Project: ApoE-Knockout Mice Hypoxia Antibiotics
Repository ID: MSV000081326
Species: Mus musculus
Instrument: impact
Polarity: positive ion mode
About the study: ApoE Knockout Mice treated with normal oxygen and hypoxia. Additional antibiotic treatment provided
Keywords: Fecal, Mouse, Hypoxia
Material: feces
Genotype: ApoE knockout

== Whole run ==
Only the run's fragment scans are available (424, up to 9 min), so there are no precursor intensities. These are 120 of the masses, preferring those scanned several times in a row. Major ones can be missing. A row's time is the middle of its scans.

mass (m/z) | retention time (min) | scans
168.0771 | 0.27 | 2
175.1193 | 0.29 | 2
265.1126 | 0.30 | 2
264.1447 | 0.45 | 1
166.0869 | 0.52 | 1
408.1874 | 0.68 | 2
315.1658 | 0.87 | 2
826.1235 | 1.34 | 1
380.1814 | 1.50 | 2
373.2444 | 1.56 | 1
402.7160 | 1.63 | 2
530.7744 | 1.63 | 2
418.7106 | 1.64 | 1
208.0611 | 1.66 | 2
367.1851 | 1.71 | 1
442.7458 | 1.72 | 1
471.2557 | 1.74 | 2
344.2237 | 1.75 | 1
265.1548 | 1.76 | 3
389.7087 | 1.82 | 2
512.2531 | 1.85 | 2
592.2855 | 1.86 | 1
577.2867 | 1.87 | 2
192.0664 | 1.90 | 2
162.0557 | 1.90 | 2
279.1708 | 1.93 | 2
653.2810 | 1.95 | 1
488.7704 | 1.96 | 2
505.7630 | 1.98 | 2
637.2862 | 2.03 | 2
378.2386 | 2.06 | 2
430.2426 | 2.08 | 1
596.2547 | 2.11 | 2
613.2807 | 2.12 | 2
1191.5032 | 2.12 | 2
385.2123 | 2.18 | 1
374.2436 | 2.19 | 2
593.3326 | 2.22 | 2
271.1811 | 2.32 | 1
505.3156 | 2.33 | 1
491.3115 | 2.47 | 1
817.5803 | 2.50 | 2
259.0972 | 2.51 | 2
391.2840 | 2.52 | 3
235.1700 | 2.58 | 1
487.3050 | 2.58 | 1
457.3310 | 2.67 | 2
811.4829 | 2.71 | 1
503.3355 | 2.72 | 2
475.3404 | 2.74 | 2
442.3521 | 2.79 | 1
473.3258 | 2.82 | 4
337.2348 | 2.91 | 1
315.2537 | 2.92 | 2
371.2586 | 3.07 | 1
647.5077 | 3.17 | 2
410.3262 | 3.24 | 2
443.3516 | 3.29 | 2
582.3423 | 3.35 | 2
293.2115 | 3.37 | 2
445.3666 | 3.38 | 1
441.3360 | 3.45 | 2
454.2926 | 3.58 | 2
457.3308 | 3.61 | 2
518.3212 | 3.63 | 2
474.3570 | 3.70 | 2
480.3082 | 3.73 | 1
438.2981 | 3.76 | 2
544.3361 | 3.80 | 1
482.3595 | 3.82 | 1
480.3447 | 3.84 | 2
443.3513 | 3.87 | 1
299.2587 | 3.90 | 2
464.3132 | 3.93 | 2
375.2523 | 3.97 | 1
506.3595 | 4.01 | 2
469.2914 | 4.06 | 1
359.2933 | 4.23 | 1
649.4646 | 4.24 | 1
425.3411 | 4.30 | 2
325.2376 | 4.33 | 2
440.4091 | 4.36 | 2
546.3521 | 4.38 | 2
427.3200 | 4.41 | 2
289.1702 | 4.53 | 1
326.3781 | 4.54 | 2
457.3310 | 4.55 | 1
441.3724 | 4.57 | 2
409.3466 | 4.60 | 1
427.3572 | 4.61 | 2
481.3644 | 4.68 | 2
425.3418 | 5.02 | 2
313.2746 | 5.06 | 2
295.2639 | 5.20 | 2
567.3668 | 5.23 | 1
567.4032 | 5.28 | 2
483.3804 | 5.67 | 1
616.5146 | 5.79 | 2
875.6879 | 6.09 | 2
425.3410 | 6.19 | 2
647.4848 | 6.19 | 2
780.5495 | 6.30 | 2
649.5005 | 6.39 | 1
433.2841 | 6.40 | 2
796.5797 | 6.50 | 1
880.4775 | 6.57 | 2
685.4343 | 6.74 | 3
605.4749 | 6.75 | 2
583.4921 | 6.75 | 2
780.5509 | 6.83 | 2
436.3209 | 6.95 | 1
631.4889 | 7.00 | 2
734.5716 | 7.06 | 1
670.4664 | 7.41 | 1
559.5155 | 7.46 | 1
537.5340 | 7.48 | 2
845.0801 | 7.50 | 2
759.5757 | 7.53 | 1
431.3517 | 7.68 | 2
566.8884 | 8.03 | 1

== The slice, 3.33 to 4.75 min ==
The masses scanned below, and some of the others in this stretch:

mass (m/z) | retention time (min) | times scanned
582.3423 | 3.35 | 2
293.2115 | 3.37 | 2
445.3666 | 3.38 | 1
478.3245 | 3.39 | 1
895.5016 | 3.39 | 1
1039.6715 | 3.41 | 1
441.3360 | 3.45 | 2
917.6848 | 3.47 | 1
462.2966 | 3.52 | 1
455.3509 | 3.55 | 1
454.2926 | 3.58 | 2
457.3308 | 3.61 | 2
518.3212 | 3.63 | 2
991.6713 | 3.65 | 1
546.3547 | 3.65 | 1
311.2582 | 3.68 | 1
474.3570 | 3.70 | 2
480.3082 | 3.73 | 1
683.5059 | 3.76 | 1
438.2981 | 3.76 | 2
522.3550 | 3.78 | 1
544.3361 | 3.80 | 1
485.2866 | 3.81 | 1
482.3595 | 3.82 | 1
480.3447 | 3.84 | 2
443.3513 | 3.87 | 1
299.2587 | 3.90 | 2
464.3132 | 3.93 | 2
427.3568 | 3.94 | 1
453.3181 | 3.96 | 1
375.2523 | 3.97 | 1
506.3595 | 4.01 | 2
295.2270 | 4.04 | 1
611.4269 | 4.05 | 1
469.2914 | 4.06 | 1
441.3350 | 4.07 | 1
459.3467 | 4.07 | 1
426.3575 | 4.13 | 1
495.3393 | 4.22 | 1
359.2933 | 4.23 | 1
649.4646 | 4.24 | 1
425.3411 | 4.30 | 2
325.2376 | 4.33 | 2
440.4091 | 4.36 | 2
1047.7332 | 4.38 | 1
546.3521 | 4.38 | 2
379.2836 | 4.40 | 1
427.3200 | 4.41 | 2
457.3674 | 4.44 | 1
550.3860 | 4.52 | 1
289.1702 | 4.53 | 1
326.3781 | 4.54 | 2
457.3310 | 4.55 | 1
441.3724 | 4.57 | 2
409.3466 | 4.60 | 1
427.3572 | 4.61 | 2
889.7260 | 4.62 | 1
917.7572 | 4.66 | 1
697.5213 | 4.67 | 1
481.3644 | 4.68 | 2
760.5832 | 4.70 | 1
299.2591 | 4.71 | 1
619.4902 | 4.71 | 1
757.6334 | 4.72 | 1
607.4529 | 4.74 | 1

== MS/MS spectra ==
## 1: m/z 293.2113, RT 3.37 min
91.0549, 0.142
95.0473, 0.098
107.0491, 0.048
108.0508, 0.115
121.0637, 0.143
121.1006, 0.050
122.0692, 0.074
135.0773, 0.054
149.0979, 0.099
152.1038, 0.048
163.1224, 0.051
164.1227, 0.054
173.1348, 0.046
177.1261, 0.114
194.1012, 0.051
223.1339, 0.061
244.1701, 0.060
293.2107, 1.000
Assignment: Composition C18H29O3+; not identified further.

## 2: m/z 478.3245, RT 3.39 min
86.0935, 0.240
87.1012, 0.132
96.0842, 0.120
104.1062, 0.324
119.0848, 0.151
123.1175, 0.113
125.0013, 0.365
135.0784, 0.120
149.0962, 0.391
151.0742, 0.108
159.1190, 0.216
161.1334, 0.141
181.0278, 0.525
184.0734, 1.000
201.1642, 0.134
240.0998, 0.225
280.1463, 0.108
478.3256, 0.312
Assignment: Fragments with one fitting formula: 161.1334 C12H17+, 123.1175 C9H15+, 104.1062 C5H14NO+. Often a marker: 104.1062 (choline); isomers are possible.

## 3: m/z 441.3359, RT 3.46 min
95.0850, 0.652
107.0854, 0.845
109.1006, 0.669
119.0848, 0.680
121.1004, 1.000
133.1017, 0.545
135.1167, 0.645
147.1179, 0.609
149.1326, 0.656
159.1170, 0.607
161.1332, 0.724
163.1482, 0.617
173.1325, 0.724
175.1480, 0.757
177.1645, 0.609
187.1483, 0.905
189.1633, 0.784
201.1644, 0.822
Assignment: Composition C29H45O3+; not identified further. (p = 0.98).
Assigned peaks: 95.0850 C7H11+; 107.0854 C8H11+; 109.1006 C8H13+; 119.0848 C9H11+; 121.1004 C9H13+; 133.1017 C10H13+; 135.1167 C10H15+; 147.1179 C11H15+; 149.1326 C11H17+; 159.1170 C12H15+; 161.1332 C12H17+; 163.1482 C12H19+; 173.1325 C13H17+; 175.1480 C13H19+; 177.1645 C13H21+; 187.1483 C14H19+; 189.1633 C14H21+; 201.1644 C15H21+

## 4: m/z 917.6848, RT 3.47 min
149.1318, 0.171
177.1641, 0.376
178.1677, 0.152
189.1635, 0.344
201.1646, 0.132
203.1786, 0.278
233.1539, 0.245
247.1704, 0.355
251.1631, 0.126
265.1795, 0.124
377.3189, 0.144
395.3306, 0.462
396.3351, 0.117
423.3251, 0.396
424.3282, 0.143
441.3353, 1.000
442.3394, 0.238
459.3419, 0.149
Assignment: Composition C58H93O8+; not identified further. (p = 0.94).
Assigned peaks: 149.1318 C11H17+; 177.1641 C13H21+; 189.1635 C14H21+; 201.1646 C15H21+; 203.1786 C15H23+; 233.1539 C15H21O2+; 247.1704 C16H23O2+; 251.1631 C15H23O3+; 265.1795 C16H25O3+; 377.3189 C28H41+; 395.3306 C28H43O+; 423.3251 C29H43O2+; 441.3353 C29H45O3+

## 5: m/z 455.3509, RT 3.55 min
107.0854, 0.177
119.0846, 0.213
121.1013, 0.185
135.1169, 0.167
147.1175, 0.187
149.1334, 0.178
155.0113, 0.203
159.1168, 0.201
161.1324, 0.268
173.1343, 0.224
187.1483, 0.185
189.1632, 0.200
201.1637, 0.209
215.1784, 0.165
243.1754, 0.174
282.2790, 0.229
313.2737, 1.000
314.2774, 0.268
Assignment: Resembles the [M+H]+ spectrum of Soyaspongenol C (CC1(C)C=CC2(C)CCC3(C)C(=CCC4C5(C)CCC(O)C(C)(CO)C5CCC43C)C2C1, m/z 441.3727); the precursor differs by +O -H2. Formula C30H46O3, [M+H]+. Treat the relationship as a lead only.
Assigned peaks: 107.0854 C8H11+; 119.0846 C9H11+; 121.1013 C9H13+; 135.1169 C10H15+; 147.1175 C11H15+; 149.1334 C11H17+; 159.1168 C12H15+; 161.1324 C12H17+; 187.1483 C14H19+; 189.1632 C14H21+; 201.1637 C15H21+; 215.1784 C16H23+; 243.1754 C17H23O+

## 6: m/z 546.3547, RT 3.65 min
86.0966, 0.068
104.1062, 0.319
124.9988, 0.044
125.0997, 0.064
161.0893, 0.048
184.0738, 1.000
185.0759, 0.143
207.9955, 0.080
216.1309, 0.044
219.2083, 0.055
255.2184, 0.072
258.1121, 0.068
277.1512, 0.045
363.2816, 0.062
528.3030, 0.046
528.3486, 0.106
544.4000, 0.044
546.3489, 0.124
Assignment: LPC 20:3, C28H52NO7P, [M+H]+; lysophosphatidylcholine by its class-specific fragments. Double-bond position and branching are not determined.
Assigned peaks: 86.0966 C5H12N+; 104.1062 C5H14NO+; 124.9988 C2H6O4P+; 184.0738 C5H15NO4P+; 528.3486 C28H51NO6P+

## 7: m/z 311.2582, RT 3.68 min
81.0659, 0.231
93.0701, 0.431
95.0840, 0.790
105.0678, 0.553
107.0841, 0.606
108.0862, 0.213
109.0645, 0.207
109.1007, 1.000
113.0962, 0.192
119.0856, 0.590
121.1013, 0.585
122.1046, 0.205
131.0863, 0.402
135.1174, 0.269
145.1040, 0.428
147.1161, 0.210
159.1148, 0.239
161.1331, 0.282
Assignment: Composition C19H35O3+; not identified further. Much of the strong signal is not assigned to this ion.

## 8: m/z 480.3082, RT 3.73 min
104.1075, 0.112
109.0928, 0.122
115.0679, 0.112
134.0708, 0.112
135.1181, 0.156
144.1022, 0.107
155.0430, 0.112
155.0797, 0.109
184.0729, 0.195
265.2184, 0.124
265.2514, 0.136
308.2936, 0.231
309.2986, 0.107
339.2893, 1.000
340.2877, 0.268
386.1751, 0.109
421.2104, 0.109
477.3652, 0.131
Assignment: Composition C23H47NO7P+; not identified further. (p = 0.95). Likely class: Glycerophospholipids.
Assigned peaks: 104.1075 C5H14NO+; 135.1181 C10H15+; 144.1022 C7H14NO2+; 184.0729 C5H15NO4P+; 265.2514 C18H33O+; 308.2936 C20H38NO+; 339.2893 C21H39O3+

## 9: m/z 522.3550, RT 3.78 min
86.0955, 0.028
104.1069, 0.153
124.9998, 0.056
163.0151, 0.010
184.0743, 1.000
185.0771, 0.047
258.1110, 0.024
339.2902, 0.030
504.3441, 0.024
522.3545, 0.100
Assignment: Lipid: LPC 18:1 (C26H52NO7P, [M+H]+). The chain is known only by its carbons and double bonds.
Assigned peaks: 104.1069 C5H14NO+; 124.9998 C2H6O4P+; 522.3545 precursor

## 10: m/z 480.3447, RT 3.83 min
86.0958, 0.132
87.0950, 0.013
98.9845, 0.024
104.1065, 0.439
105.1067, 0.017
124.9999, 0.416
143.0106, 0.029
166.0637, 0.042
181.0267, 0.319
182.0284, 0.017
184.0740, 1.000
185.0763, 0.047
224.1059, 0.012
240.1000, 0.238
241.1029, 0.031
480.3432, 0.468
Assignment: Composition C24H51NO6P+; not identified further. (p = 1.00). Likely class: Glycerophospholipids.
Assigned peaks: 86.0958 C5H12N+; 104.1065 C5H14NO+; 124.9999 C2H6O4P+; 166.0637 C5H13NO3P+; 181.0267 C5H10O5P+; 184.0740 C5H15NO4P+; 240.1000 C8H19NO5P+; 480.3432 precursor

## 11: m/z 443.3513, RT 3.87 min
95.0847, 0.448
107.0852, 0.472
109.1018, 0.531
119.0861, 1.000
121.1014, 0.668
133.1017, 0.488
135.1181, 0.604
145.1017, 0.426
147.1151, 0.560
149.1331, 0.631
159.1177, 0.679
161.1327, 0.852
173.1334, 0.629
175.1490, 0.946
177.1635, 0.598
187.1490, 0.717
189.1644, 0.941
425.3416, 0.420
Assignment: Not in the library, but it fragments like 22-Hydoxy-2-hopen-1-one (CC(C)(O)C1CCC2(C)C1CCC1(C)C2CCC2C3(C)C(=O)C=CC(C)(C)C3CCC21C) offset by +1.9793 = +O -CH2. Formula C29H46O3, [M+H]+. The link is tentative.
Assigned peaks: 95.0847 C7H11+; 107.0852 C8H11+; 109.1018 C8H13+; 119.0861 C9H11+; 121.1014 C9H13+; 133.1017 C10H13+; 135.1181 C10H15+; 145.1017 C11H13+; 149.1331 C11H17+; 159.1177 C12H15+; 161.1327 C12H17+; 173.1334 C13H17+; 175.1490 C13H19+; 177.1635 C13H21+; 187.1490 C14H19+; 189.1644 C14H21+; 425.3416 C29H45O2+

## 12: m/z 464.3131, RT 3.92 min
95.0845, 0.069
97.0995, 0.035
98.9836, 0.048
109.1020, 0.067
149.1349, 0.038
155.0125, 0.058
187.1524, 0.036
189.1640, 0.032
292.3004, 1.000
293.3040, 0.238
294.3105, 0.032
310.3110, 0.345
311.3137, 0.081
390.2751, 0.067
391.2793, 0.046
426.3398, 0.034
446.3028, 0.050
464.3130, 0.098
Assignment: Likely formula C23H46NO6P ([M+H]+, ion C23H47NO6P+). (p = 0.96).
Ranked candidates for C23H46NO6P [M+H]+: CCCCCC=CCC=CCCCCCCCCNCCOP(=O)(O)OCC(O)CO (in silico) 0.14; other 0.86
Assigned peaks: 95.0845 C7H11+; 98.9836 H4O4P+; 109.1020 C8H13+; 292.3004 C20H38N+; 310.3110 C20H40NO+; 390.2751 C20H41NO4P+; 446.3028 C23H45NO5P+; 464.3130 precursor

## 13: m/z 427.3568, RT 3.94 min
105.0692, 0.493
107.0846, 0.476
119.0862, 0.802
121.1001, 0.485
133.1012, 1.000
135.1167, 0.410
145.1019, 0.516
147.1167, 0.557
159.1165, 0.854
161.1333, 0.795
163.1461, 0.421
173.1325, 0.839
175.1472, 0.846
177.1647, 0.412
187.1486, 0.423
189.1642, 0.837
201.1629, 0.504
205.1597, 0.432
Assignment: Best ion formula, uncertain: C29H47O2+. (p = 0.81).
Assigned peaks: 105.0692 C8H9+; 107.0846 C8H11+; 119.0862 C9H11+; 121.1001 C9H13+; 133.1012 C10H13+; 135.1167 C10H15+; 145.1019 C11H13+; 147.1167 C11H15+; 159.1165 C12H15+; 161.1333 C12H17+; 173.1325 C13H17+; 175.1472 C13H19+; 177.1647 C13H21+; 187.1486 C14H19+; 189.1642 C14H21+; 201.1629 C15H21+; 205.1597 C14H21O+

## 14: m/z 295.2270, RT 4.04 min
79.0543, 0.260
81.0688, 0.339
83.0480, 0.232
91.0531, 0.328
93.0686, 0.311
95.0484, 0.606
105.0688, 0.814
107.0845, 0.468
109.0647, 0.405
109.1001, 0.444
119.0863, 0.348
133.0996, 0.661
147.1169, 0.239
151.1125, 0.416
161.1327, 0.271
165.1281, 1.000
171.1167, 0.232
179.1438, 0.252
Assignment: Tentatively the lipid FA 18:3;O (C18H30O3, [M+H]+). (p = 0.68).
Assigned peaks: 79.0543 C6H7+; 81.0688 C6H9+; 83.0480 C5H7O+; 91.0531 C7H7+; 95.0484 C6H7O+; 105.0688 C8H9+; 107.0845 C8H11+; 109.0647 C7H9O+; 109.1001 C8H13+; 119.0863 C9H11+; 147.1169 C11H15+; 151.1125 C10H15O+; 161.1327 C12H17+; 165.1281 C11H17O+; 179.1438 C12H19O+

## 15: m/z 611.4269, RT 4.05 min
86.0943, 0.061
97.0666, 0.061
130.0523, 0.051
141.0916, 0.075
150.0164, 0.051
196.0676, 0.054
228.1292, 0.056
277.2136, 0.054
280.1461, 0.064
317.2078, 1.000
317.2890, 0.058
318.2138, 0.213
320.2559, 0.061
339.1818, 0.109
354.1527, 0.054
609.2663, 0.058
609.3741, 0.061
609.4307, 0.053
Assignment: Appears at about the same time as scan 14, and together they fit one molecule, C18H30O3, as [M+H]+ there and [2M+Na]+ here. Tentatively the lipid FA 18:3;O (C18H30O3, [2M+Na]+). Another ion of the same compound would help confirm this. (p = 0.66).
Assigned peaks: 141.0916 C8H13O2+; 277.2136 C16H30NaO2+; 317.2078 C18H30NaO3+; 339.1818 C18H27O6+

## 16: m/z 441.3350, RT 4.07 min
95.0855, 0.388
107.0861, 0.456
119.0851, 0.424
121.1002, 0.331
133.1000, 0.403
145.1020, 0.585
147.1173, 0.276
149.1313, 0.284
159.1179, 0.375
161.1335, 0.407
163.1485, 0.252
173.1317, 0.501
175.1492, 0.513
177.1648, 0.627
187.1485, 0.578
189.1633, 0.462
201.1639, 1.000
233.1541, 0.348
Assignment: Composition C29H45O3+; not identified further. (p = 1.00).
Assigned peaks: 95.0855 C7H11+; 107.0861 C8H11+; 119.0851 C9H11+; 121.1002 C9H13+; 145.1020 C11H13+; 147.1173 C11H15+; 149.1313 C11H17+; 159.1179 C12H15+; 161.1335 C12H17+; 163.1485 C12H19+; 173.1317 C13H17+; 175.1492 C13H19+; 177.1648 C13H21+; 187.1485 C14H19+; 189.1633 C14H21+; 201.1639 C15H21+; 233.1541 C15H21O2+

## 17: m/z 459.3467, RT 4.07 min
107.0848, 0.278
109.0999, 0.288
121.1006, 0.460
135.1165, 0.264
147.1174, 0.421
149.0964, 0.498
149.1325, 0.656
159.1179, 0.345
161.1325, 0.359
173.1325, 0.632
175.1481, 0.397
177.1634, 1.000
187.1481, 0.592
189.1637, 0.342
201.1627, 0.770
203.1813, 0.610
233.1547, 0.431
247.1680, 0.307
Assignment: Likely formula C29H46O4 ([M+H]+, ion C29H47O4+). (p = 0.96).
Assigned peaks: 107.0848 C8H11+; 121.1006 C9H13+; 135.1165 C10H15+; 147.1174 C11H15+; 149.0964 C10H13O+; 149.1325 C11H17+; 159.1179 C12H15+; 161.1325 C12H17+; 173.1325 C13H17+; 175.1481 C13H19+; 177.1634 C13H21+; 187.1481 C14H19+; 189.1637 C14H21+; 201.1627 C15H21+; 233.1547 C15H21O2+; 247.1680 C16H23O2+

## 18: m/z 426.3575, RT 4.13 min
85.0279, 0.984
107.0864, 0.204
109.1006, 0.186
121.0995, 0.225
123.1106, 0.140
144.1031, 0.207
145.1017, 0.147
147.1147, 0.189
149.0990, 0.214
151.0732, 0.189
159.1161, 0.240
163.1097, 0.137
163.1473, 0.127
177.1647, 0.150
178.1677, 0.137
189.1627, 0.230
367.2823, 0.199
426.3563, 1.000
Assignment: [M+H]+ of CAR 18:1, C25H47NO4 (rule-based lipid annotation). Double-bond position and branching are not determined.
Assigned peaks: 85.0279 C4H5O2+; 107.0864 C8H11+; 109.1006 C8H13+; 144.1031 C7H14NO2+; 145.1017 C11H13+; 159.1161 C12H15+; 163.1473 C12H19+; 177.1647 C13H21+; 189.1627 C14H21+; 367.2823 C22H39O4+; 426.3563 precursor

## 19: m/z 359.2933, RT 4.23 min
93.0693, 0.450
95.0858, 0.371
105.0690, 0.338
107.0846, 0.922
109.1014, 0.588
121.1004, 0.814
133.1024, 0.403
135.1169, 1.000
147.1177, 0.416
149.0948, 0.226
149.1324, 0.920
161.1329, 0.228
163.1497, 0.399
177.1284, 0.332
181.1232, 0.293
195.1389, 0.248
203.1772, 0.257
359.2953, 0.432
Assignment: Level 2: Lithocholic acid | C24H40O3 | [M+H-H2O]+ | CC(CCC(=O)O)C1CCC2C3CCC4CC(O)CCC4(C)C3CCC12C A positional isomer or stereoisomer could give the same spectrum.
Assigned peaks: 95.0858 C7H11+; 105.0690 C8H9+; 107.0846 C8H11+; 109.1014 C8H13+; 121.1004 C9H13+; 133.1024 C10H13+; 135.1169 C10H15+; 147.1177 C11H15+; 149.1324 C11H17+; 161.1329 C12H17+; 177.1284 C12H17O+; 181.1232 C11H17O2+; 195.1389 C12H19O2+; 359.2953 precursor

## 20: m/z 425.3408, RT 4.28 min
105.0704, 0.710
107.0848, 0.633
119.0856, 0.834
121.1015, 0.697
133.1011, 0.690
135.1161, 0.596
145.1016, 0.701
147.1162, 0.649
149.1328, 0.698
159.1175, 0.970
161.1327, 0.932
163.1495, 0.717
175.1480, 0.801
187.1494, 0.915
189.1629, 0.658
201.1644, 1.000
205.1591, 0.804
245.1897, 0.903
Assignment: Composition C29H45O2+; not identified further. (p = 1.00).
Assigned peaks: 105.0704 C8H9+; 107.0848 C8H11+; 119.0856 C9H11+; 121.1015 C9H13+; 133.1011 C10H13+; 135.1161 C10H15+; 145.1016 C11H13+; 147.1162 C11H15+; 149.1328 C11H17+; 159.1175 C12H15+; 161.1327 C12H17+; 175.1480 C13H19+; 187.1494 C14H19+; 189.1629 C14H21+; 201.1644 C15H21+; 205.1591 C14H21O+; 245.1897 C17H25O+

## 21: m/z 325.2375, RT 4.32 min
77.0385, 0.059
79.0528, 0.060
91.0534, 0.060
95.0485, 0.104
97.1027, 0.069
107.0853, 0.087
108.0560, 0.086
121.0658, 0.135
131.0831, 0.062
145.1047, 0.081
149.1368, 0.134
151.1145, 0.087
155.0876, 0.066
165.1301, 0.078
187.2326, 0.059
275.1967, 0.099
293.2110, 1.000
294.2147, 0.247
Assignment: Composition C19H33O4+; not identified further. (p = 0.97).
Assigned peaks: 77.0385 C6H5+; 91.0534 C7H7+; 95.0485 C6H7O+; 107.0853 C8H11+; 121.0658 C8H9O+; 293.2110 C18H29O3+

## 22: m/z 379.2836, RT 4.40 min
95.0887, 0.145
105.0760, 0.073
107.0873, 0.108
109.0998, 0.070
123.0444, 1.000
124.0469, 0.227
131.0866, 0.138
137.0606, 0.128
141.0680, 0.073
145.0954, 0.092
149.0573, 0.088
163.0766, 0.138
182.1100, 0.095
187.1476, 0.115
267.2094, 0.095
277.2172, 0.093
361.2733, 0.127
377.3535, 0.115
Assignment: Composition C23H39O4+; not identified further. (p = 0.96).
Assigned peaks: 123.0444 C7H7O2+; 131.0866 C10H11+; 137.0606 C8H9O2+; 163.0766 C10H11O2+; 187.1476 C14H19+; 267.2094 C20H27+; 277.2172 C18H29O2+; 361.2733 C23H37O3+

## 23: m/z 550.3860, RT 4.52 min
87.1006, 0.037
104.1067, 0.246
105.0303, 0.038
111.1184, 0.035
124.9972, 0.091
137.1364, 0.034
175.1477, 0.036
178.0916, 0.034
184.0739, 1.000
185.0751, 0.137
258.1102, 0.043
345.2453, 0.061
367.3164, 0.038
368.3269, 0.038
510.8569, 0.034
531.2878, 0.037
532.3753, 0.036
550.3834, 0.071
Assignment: Lipid LPC 20:1 (C28H56NO7P, [M+H]+); chains and positions are not fixed. (p = 0.94).
Assigned peaks: 104.1067 C5H14NO+; 184.0739 C5H15NO4P+; 258.1102 C8H21NO6P+; 550.3834 precursor

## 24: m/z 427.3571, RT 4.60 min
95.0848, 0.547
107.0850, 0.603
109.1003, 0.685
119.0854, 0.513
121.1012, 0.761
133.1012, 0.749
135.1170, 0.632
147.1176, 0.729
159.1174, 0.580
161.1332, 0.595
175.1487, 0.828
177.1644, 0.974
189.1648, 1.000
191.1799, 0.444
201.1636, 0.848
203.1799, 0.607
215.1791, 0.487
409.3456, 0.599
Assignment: Composition C29H47O2+; not identified further. (p = 1.00).
Assigned peaks: 95.0848 C7H11+; 107.0850 C8H11+; 109.1003 C8H13+; 119.0854 C9H11+; 121.1012 C9H13+; 133.1012 C10H13+; 135.1170 C10H15+; 147.1176 C11H15+; 159.1174 C12H15+; 161.1332 C12H17+; 175.1487 C13H19+; 177.1644 C13H21+; 189.1648 C14H21+; 191.1799 C14H23+; 201.1636 C15H21+; 203.1799 C15H23+; 215.1791 C16H23+; 409.3456 C29H45O+

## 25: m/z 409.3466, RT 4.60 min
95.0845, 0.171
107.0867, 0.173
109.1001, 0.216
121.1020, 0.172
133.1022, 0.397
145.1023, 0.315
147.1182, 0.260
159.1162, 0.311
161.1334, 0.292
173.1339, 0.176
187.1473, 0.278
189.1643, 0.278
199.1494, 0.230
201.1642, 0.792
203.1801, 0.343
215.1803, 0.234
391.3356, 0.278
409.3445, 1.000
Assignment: Composition C29H45O+; not identified further. (p = 0.99).
Assigned peaks: 95.0845 C7H11+; 107.0867 C8H11+; 109.1001 C8H13+; 121.1020 C9H13+; 133.1022 C10H13+; 145.1023 C11H13+; 159.1162 C12H15+; 161.1334 C12H17+; 187.1473 C14H19+; 189.1643 C14H21+; 199.1494 C15H19+; 201.1642 C15H21+; 203.1801 C15H23+; 215.1803 C16H23+; 391.3356 C29H43+; 409.3445 precursor

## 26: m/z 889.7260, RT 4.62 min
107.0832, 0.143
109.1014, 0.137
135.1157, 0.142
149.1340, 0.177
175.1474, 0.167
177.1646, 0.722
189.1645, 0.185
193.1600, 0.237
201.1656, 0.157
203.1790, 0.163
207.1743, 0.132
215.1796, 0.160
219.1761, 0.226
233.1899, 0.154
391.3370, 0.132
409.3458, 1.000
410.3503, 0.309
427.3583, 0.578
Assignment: Composition C58H97O6+; not identified further. (p = 0.98).
Assigned peaks: 109.1014 C8H13+; 135.1157 C10H15+; 175.1474 C13H19+; 177.1646 C13H21+; 189.1645 C14H21+; 193.1600 C13H21O+; 203.1790 C15H23+; 207.1743 C14H23O+; 215.1796 C16H23+; 219.1761 C15H23O+; 233.1899 C16H25O+; 391.3370 C29H43+; 409.3458 C29H45O+; 427.3583 C29H47O2+

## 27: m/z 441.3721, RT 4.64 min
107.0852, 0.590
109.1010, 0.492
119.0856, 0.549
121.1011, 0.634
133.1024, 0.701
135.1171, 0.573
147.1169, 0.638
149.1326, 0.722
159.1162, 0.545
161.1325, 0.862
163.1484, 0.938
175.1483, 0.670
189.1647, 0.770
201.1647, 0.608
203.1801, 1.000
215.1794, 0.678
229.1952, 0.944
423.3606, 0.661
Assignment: [M+H]+ of Soyaspongenol C (C30H48O2); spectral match. CC1(C)C=CC2(C)CCC3(C)C(=CCC4C5(C)CCC(O)C(C)(CO)C5CCC43C)C2C1 Isomers are not excluded.
Assigned peaks: 107.0852 C8H11+; 109.1010 C8H13+; 119.0856 C9H11+; 121.1011 C9H13+; 133.1024 C10H13+; 135.1171 C10H15+; 147.1169 C11H15+; 149.1326 C11H17+; 159.1162 C12H15+; 161.1325 C12H17+; 163.1484 C12H19+; 175.1483 C13H19+; 189.1647 C14H21+; 201.1647 C15H21+; 203.1801 C15H23+; 215.1794 C16H23+; 229.1952 C17H25+; 423.3606 C30H47O+

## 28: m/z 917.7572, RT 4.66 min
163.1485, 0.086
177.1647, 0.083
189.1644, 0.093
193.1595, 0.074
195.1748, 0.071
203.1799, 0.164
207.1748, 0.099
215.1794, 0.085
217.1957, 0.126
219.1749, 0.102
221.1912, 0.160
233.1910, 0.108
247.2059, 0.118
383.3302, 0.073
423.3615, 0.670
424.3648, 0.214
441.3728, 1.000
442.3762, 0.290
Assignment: Composition C60H101O6+; not identified further. (p = 0.97).
Assigned peaks: 163.1485 C12H19+; 177.1647 C13H21+; 189.1644 C14H21+; 193.1595 C13H21O+; 195.1748 C13H23O+; 203.1799 C15H23+; 207.1748 C14H23O+; 215.1794 C16H23+; 217.1957 C16H25+; 219.1749 C15H23O+; 221.1912 C15H25O+; 233.1910 C16H25O+; 247.2059 C17H27O+; 383.3302 C27H43O+; 423.3615 C30H47O+; 441.3728 C30H49O2+

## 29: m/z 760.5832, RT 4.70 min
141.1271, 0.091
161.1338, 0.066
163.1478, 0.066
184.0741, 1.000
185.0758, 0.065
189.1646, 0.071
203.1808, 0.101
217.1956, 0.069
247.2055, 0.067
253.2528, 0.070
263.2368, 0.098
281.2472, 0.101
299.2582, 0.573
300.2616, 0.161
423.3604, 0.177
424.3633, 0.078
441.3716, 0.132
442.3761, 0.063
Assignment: Lipid: PC 34:1 (C42H82NO8P, [M+H]+).
Assigned peaks: 141.1271 C9H17O+; 163.1478 C12H19+; 184.0741 C5H15NO4P+; 189.1646 C14H21+; 203.1808 C15H23+; 217.1956 C16H25+; 247.2055 C17H27O+; 253.2528 C17H33O+; 263.2368 C18H31O+; 281.2472 C18H33O2+; 299.2582 C18H35O3+; 423.3604 C23H52O4P+

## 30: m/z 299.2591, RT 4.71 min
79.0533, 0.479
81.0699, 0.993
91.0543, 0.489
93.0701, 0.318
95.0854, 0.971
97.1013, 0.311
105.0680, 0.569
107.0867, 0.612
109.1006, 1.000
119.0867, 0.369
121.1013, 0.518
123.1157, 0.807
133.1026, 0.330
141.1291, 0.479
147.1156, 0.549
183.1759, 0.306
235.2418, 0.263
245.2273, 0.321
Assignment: Composition C18H35O3+; not identified further. (p = 1.00).
Assigned peaks: 79.0533 C6H7+; 81.0699 C6H9+; 91.0543 C7H7+; 93.0701 C7H9+; 95.0854 C7H11+; 97.1013 C7H13+; 107.0867 C8H11+; 109.1006 C8H13+; 119.0867 C9H11+; 121.1013 C9H13+; 123.1157 C9H15+; 235.2418 C17H31+; 245.2273 C18H29+

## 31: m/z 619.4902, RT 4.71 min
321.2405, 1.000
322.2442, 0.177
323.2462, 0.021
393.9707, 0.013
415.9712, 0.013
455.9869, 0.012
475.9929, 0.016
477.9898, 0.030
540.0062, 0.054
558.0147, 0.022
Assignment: Composition C36H68NaO6+; not identified further. (p = 0.90)

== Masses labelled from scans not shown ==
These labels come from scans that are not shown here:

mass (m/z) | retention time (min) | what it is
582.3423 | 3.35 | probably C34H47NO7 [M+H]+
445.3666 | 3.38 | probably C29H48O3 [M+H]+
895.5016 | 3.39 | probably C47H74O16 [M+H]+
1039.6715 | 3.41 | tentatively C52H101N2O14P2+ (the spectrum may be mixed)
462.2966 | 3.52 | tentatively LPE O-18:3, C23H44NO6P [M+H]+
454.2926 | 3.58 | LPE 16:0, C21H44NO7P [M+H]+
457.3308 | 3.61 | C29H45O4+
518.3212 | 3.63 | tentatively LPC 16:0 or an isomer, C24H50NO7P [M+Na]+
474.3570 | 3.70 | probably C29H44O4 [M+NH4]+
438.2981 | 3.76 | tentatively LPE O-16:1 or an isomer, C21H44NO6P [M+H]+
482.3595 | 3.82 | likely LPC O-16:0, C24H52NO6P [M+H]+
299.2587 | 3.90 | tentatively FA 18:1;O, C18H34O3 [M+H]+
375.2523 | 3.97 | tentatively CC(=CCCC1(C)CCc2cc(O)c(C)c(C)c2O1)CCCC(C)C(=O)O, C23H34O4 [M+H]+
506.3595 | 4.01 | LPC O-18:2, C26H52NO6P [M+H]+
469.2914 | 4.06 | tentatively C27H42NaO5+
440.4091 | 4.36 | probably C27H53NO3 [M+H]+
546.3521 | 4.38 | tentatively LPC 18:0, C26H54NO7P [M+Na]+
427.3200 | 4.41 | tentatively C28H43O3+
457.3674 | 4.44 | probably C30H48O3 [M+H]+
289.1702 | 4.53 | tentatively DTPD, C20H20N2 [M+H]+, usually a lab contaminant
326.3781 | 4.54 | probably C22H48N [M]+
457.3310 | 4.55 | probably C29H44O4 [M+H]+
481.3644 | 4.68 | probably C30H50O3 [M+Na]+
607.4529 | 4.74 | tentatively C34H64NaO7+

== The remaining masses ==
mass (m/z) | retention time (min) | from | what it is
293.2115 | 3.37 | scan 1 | probably C18H29O3+
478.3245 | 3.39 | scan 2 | unknown
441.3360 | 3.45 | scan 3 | C29H45O3+
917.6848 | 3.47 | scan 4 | C58H93O8+
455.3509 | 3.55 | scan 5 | probably C30H46O3 [M+H]+
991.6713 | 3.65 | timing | probably [2M+H]+ of the molecule that gives 518.3212 (tentatively LPC 16:0 or an isomer)
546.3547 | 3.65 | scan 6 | LPC 20:3, C28H52NO7P [M+H]+
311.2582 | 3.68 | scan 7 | probably C19H35O3+ (the spectrum may be mixed)
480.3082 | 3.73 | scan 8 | C23H47NO7P+
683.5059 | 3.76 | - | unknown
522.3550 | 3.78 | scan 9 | LPC 18:1, C26H52NO7P [M+H]+
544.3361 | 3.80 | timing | probably [M+Na]+ of the molecule that gives 522.3550 (LPC 18:1)
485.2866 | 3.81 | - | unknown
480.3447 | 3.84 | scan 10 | C24H51NO6P+
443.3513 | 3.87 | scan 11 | probably C29H46O3 [M+H]+
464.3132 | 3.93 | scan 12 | probably C23H46NO6P [M+H]+
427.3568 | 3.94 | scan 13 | tentatively C29H47O2+
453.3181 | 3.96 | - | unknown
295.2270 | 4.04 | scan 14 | tentatively FA 18:3;O, C18H30O3 [M+H]+
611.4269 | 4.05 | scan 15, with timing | probably [2M+Na]+ of the molecule that gives 295.2270 (tentatively FA 18:3;O)
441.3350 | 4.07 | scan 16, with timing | probably [M+H-H2O]+ of the molecule that gives 459.3467 (C29H46O4)
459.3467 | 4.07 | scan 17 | probably C29H46O4 [M+H]+
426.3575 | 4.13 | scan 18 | CAR 18:1, C25H47NO4 [M+H]+
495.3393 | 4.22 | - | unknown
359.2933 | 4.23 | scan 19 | putatively Lithocholic acid, C24H40O3 [M+H-H2O]+
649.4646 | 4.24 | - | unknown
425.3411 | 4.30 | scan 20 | C29H45O2+
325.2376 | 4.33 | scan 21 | C19H33O4+
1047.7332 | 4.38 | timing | probably [2M+H]+ of the molecule that gives 546.3521 (tentatively LPC 18:0)
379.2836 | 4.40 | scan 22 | C23H39O4+
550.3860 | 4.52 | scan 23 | LPC 20:1, C28H56NO7P [M+H]+
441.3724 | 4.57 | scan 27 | putatively Soyaspongenol C, C30H48O2 [M+H]+
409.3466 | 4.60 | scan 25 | C29H45O+
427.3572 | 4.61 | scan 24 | C29H47O2+
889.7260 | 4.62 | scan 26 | C58H97O6+
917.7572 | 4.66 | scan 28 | C60H101O6+
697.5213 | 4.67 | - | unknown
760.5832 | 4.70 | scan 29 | PC 34:1, C42H82NO8P [M+H]+
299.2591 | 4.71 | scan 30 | C18H35O3+
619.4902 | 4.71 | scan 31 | C36H68NaO6+
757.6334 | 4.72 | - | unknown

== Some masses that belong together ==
- At 3.63 min, 2 masses probably come from one molecule, tentatively LPC 16:0 or an isomer (C24H50NO7P): 518.3212 [M+Na]+ and 991.6713 [2M+H]+.
- At 3.78 min, 2 masses probably come from one molecule, LPC 18:1 (C26H52NO7P): 522.3550 [M+H]+ and 544.3361 [M+Na]+.
- At 4.04 min, 2 masses probably come from one molecule, tentatively FA 18:3;O (C18H30O3): 295.2270 [M+H]+ and 611.4269 [2M+Na]+.
- At 4.07 min, 2 masses probably come from one molecule, C29H46O4: 459.3467 [M+H]+ and 441.3350 [M+H-H2O]+.
- At 4.38 min, 2 masses probably come from one molecule, tentatively LPC 18:0 (C26H54NO7P): 546.3521 [M+Na]+ and 1047.7332 [2M+H]+.